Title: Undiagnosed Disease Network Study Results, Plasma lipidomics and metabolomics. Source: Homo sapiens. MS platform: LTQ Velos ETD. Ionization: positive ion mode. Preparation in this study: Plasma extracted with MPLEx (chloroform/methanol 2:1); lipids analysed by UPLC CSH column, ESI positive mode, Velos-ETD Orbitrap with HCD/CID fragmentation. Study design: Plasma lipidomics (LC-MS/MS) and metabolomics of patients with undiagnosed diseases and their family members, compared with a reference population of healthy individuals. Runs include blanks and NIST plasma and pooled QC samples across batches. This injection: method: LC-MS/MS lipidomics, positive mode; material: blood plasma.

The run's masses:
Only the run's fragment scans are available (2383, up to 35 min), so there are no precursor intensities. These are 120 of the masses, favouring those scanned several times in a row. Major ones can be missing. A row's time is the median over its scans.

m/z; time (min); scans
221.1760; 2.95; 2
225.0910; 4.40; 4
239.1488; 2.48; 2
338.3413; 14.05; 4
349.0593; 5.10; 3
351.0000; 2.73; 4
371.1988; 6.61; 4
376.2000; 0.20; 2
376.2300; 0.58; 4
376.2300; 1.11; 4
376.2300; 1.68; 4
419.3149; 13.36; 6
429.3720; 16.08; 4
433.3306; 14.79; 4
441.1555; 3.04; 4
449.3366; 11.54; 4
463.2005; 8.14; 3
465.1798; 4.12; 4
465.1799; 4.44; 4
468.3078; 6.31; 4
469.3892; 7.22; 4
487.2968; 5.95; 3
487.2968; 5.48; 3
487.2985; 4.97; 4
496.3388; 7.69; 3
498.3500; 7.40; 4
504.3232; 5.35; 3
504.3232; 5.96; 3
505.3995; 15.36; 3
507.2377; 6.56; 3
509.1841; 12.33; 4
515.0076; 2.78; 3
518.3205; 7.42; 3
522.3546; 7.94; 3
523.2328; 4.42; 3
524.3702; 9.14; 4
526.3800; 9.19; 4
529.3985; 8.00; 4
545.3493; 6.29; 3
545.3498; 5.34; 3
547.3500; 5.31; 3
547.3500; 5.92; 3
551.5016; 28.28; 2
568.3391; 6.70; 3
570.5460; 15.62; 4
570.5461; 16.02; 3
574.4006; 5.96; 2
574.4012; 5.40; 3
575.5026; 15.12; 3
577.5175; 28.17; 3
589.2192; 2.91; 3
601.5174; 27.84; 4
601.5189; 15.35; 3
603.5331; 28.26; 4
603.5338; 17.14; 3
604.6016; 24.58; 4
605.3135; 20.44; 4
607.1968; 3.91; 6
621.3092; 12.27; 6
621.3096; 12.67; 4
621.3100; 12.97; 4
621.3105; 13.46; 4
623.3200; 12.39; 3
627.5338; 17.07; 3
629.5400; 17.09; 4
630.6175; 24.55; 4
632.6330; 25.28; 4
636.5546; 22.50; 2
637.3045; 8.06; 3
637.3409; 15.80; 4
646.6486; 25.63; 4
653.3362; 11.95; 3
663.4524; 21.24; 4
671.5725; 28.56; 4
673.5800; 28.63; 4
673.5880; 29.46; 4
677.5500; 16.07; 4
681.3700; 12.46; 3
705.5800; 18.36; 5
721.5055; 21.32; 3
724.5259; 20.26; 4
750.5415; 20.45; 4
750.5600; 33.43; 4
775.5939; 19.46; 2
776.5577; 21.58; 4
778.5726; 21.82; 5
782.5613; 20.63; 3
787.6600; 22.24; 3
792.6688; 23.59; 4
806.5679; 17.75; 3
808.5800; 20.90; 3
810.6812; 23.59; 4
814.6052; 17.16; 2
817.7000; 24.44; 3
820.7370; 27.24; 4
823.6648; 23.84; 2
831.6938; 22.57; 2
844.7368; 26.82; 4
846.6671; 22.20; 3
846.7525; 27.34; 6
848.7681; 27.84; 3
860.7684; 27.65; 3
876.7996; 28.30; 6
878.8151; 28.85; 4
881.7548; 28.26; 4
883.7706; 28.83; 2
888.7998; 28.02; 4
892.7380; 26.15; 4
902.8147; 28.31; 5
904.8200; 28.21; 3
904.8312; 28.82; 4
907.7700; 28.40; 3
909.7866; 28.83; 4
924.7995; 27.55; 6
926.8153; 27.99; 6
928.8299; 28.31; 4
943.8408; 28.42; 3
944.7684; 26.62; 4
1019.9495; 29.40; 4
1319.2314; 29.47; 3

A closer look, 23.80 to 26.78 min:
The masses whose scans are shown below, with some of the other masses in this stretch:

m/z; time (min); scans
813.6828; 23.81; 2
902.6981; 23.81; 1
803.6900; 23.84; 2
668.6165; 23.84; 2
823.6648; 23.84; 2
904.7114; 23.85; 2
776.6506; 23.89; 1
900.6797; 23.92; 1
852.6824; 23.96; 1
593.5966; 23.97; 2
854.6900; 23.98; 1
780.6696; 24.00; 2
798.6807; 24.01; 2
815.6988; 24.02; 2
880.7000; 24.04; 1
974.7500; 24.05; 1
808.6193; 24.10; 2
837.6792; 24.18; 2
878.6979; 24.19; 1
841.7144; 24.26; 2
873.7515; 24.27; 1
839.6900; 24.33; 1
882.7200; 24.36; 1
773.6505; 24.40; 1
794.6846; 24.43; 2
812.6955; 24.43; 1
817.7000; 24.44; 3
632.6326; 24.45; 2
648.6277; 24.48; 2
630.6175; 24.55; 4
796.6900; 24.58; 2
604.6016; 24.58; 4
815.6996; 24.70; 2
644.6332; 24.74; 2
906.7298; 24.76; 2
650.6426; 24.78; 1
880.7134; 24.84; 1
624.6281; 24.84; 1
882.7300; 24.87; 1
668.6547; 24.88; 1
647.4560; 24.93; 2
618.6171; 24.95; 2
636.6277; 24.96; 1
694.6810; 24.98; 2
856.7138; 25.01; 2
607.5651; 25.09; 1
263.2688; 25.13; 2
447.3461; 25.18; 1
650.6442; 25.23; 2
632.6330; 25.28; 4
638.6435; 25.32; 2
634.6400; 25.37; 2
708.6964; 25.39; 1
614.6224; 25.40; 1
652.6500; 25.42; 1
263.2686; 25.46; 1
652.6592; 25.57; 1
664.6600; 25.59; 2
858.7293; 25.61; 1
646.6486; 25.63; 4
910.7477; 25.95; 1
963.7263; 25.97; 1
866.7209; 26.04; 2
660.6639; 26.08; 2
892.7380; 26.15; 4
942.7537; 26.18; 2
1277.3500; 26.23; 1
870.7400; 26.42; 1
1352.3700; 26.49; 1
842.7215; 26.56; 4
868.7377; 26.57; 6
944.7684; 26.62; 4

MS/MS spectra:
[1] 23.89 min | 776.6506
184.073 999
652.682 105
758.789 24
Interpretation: [M+H]+ of PC O-36:0, C44H90NO7P (rule-based lipid annotation). Sum composition; the individual chains are not resolved.
Peak formulas, by exact mass: 184.073 C5H15NO4P+

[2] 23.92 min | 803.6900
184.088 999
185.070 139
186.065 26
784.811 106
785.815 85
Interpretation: Best ion formula, uncertain: C46H94N2O6P+. What was isolated is the M+2 isotope of that ion. (p = 0.65)

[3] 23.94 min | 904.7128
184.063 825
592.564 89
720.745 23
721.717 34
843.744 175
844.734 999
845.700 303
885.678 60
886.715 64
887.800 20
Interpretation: Tentatively the lipid PC O-46:6 (C54H98NO7P, [M+H]+). A better scan would help confirm this. (p = 0.68).
Peak formulas, by exact mass: 592.564 C38H74NO3+ | 845.700 C52H96NO5P+•

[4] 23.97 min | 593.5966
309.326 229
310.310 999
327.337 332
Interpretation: Likely CCCCCCCCCCCCCCCCCC(=O)NCCNC(=O)CCCCCCCCCCCCCCCCC or a close isomer (C38H76N2O2, [M+H]+). (p = 0.75).
Peak formulas, by exact mass: 309.326 C20H41N2+ | 310.310 C20H40NO+ | 327.337 C20H43N2O+

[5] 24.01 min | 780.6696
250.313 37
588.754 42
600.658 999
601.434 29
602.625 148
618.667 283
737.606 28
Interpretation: C47H90NO7+; most likely C47H91NO8 as [M+H-H2O]+. No structure assigned. A better scan would help confirm this. (p = 0.92).
Peak formulas, by exact mass: 602.625 C41H80NO+

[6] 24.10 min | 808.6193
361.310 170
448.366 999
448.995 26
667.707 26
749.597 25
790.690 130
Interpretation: The ion is C47H87NO7P+. A better scan would help confirm this. (p = 0.97).
Peak formulas, by exact mass: 361.310 C24H41O2+

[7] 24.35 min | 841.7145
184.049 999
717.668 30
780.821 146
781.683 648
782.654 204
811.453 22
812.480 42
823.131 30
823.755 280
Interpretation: Probably SM 44:2;O2, C49H97N2O6P, as [M+H]+. A better scan would help confirm this. (p = 0.77).
Peak formulas, by exact mass: 781.683 C48H94O5P+ (loss of CH4N2O)

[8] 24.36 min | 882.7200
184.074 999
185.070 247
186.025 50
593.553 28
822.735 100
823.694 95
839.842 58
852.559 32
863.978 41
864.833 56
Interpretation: Tentatively the lipid PC O-44:4 (C52H98NO7P, [M+H]+). What was isolated is the M+2 isotope of that ion. (p = 0.62)

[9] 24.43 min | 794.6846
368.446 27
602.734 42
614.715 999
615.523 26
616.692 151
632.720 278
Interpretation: The ion is C48H92NO7+. A better scan would help confirm this. Some main peaks are unassigned, so the spectrum may be mixed.

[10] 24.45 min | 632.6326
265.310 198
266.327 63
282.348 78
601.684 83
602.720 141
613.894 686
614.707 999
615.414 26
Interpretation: Reads as inorganic or metal-containing ion. (p = 0.65)

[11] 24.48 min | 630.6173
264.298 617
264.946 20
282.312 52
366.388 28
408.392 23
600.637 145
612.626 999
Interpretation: Best ion formula, uncertain: C42H80NO2+. A better scan would help confirm this. Some main peaks are unassigned, so the spectrum may be mixed.

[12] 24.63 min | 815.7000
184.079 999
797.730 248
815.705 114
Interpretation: Best ion formula, uncertain: C47H96N2O6P+. Some main peaks are unassigned, so the spectrum may be mixed.

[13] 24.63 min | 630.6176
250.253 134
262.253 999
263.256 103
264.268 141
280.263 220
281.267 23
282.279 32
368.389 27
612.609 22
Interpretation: Tentatively the lipid Cer 42:2;O2 (C42H81NO3, [M+H-H2O]+). (p = 0.65).
Peak formulas, by exact mass: 250.253 C17H32N+ | 262.253 C18H32N+ | 264.268 C18H34N+ | 280.263 C18H34NO+

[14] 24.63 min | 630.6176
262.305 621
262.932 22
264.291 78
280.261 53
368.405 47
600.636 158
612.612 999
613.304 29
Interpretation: Best ion formula, uncertain: C42H80NO2+. A better scan would help confirm this.

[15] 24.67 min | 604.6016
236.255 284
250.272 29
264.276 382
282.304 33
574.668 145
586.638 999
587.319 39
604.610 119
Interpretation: The ion is C40H78NO2+. A better scan would help confirm this. Some main peaks are unassigned, so the spectrum may be mixed.

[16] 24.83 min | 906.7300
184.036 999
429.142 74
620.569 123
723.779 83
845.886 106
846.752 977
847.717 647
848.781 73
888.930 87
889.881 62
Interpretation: Probably PC O-46:5, C54H100NO7P, as [M+H]+. A better scan would help confirm this. (p = 0.71).
Peak formulas, by exact mass: 184.036 C4H11NO5P+ | 847.717 C52H98NO5P+•

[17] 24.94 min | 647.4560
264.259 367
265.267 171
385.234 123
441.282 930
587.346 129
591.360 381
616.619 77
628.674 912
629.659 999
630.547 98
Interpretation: Best ion formula, uncertain: C42H64O3P+. A better scan would help confirm this.

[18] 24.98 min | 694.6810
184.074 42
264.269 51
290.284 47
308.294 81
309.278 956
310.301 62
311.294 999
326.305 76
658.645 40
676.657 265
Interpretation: Ranked ion formulas (unconfirmed): C43H88N3O3+, score 0.26. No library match.

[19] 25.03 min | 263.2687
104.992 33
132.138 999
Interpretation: Best ion formula, uncertain: C14H35N2O2+. (p = 0.74).
Peak formulas, by exact mass: 132.138 C7H18NO+

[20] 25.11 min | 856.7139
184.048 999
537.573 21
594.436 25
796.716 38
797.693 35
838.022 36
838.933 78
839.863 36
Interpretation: Best ion formula, uncertain: C50H99NO7P+. A better scan would help confirm this.

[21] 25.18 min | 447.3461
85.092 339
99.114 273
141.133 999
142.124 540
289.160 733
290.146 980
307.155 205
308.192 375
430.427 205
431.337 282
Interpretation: Best ion formula, uncertain: C28H47O4+. A better scan would help confirm this. Some main peaks are unassigned, so the spectrum may be mixed.

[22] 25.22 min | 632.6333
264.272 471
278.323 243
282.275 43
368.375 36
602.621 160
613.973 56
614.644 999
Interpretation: Best ion formula, uncertain: C42H82NO2+. Some main peaks are unassigned, so the spectrum may be mixed.

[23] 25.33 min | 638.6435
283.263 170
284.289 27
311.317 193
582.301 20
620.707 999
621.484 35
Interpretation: The ion is C41H84NO3+. A better scan would help confirm this. Some main peaks are unassigned, so the spectrum may be mixed.

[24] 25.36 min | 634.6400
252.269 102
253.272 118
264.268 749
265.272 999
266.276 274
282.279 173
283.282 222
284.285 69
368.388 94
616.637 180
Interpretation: The ion is C42H82NO2+. What was isolated is the M+2 isotope of that ion.

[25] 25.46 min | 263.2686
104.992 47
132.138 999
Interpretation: Best ion formula, uncertain: C14H35N2O2+. (p = 0.74).
Peak formulas, by exact mass: 132.138 C7H18NO+

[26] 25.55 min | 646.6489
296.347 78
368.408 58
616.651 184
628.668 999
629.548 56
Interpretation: Best ion formula, uncertain: C43H84NO2+. A better scan would help confirm this. Some main peaks are unassigned, so the spectrum may be mixed.

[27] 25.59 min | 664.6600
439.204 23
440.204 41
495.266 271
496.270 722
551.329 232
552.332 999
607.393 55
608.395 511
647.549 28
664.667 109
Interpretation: Best ion formula, uncertain: C43H86NO3+. Some main peaks are unassigned, so the spectrum may be mixed.

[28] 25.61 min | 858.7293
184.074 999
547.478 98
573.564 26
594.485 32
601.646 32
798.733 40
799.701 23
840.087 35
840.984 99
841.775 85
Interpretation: Lipid: PC O-42:1 (C50H100NO7P, [M+H]+).
Peak formulas, by exact mass: 184.074 C5H15NO4P+

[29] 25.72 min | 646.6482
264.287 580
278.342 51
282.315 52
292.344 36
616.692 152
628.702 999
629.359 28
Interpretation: The ion is C43H84NO2+. A better scan would help confirm this. Some main peaks are unassigned, so the spectrum may be mixed.

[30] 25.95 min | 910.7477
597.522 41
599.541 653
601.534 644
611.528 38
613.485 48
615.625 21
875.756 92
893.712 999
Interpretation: Best ion formula, uncertain: C57H100NO7+. This ion alone may not settle the call. (p = 0.53).
Peak formulas, by exact mass: 597.522 C40H69O3+ | 599.541 C40H71O3+ | 601.534 C43H69O+

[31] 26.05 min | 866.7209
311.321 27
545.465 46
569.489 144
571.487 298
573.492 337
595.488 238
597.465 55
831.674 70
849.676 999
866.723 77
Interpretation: The ion is C55H96NO6+. A better scan would help confirm this.

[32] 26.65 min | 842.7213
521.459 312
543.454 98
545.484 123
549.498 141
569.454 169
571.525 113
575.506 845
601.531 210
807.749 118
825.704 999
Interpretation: Best ion formula, uncertain: C53H96NO6+.

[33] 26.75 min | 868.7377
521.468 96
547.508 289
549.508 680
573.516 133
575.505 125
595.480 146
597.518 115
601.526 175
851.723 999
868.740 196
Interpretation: Best ion formula, uncertain: C55H98NO6+.

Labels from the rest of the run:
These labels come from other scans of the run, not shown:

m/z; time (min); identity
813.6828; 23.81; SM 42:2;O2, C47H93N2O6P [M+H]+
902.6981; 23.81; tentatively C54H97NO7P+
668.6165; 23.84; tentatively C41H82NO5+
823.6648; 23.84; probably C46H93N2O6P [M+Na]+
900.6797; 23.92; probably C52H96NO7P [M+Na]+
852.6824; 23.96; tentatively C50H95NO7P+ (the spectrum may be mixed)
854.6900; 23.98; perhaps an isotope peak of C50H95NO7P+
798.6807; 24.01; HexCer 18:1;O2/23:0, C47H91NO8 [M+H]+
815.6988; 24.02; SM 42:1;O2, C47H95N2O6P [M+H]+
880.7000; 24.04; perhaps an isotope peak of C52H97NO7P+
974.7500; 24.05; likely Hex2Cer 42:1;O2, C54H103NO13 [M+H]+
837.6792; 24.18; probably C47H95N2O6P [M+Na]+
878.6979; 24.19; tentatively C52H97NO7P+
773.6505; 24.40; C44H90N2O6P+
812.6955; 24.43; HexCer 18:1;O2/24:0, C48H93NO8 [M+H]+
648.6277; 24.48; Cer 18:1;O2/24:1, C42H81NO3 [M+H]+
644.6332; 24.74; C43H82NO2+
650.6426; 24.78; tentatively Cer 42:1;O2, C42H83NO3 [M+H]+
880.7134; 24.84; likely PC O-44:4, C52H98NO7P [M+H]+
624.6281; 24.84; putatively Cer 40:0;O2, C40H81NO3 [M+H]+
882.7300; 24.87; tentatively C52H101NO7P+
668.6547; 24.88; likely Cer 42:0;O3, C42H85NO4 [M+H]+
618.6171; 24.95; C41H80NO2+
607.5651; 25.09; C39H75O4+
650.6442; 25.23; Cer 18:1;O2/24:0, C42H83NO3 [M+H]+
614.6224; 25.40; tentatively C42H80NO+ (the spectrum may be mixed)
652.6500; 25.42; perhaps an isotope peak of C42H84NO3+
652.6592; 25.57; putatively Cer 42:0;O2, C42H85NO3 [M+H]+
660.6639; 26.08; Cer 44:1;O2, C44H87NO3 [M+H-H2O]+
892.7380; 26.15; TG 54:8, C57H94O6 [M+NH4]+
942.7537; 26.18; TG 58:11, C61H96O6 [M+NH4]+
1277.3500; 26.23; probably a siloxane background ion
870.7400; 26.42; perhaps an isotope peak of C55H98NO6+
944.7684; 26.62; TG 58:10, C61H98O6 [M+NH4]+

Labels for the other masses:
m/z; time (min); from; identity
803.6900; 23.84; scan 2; perhaps an isotope peak of C46H94N2O6P+
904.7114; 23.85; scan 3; tentatively PC O-46:6, C54H98NO7P [M+H]+
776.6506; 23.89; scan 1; PC O-36:0, C44H90NO7P [M+H]+
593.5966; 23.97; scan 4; likely CCCCCCCCCCCCCCCCCC(=O)NCCNC(=O)CCCCCCCCCCCCCCCCC or an isomer, C38H76N2O2 [M+H]+, usually a lab contaminant
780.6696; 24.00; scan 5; probably C47H91NO8 [M+H-H2O]+
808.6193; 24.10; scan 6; probably C47H87NO7P+
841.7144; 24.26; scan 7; likely SM 44:2;O2, C49H97N2O6P [M+H]+
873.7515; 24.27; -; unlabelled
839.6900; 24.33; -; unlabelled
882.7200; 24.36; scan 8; perhaps an isotope peak of C52H99NO7P+
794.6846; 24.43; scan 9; probably C48H92NO7+ (the spectrum may be mixed)
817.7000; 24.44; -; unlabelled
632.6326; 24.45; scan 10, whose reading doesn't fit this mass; unlabelled
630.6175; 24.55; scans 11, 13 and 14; tentatively Cer 42:2;O2, C42H81NO3 [M+H-H2O]+
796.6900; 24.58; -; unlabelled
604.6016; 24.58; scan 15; probably C40H78NO2+ (the spectrum may be mixed)
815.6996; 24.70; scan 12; tentatively C47H96N2O6P+ (the spectrum may be mixed)
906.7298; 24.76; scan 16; likely PC O-46:5, C54H100NO7P [M+H]+
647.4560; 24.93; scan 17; tentatively C42H64O3P+
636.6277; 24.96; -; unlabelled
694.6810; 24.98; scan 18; unlabelled
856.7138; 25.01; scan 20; tentatively C50H99NO7P+
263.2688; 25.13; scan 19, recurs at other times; tentatively C14H35N2O2+ (perhaps background, or a peak's tail)
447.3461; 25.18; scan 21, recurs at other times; tentatively C28H47O4+ (the spectrum may be mixed) (perhaps background, or a peak's tail)
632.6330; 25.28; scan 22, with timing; probably [M+H-H2O]+ of the molecule that gives 650.6442 (Cer 18:1;O2/24:0)
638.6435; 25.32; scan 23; probably C41H84NO3+ (the spectrum may be mixed)
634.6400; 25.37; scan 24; perhaps an isotope peak of C42H82NO2+
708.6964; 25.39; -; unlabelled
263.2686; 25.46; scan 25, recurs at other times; tentatively C14H35N2O2+ (perhaps background, or a peak's tail)
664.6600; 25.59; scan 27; tentatively C43H86NO3+ (the spectrum may be mixed)
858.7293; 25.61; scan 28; PC O-42:1, C50H100NO7P [M+H]+
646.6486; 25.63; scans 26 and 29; tentatively C43H84NO2+ (the spectrum may be mixed)
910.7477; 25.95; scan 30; tentatively C57H100NO7+
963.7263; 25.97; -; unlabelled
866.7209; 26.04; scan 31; probably C55H96NO6+
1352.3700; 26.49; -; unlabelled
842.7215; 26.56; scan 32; tentatively C53H96NO6+
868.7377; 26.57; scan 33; tentatively C55H98NO6+

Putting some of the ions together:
- At 25.23 min, 2 masses probably come from one molecule, Cer 18:1;O2/24:0 (C42H83NO3): 650.6442 [M+H]+ and 632.6330 [M+H-H2O]+.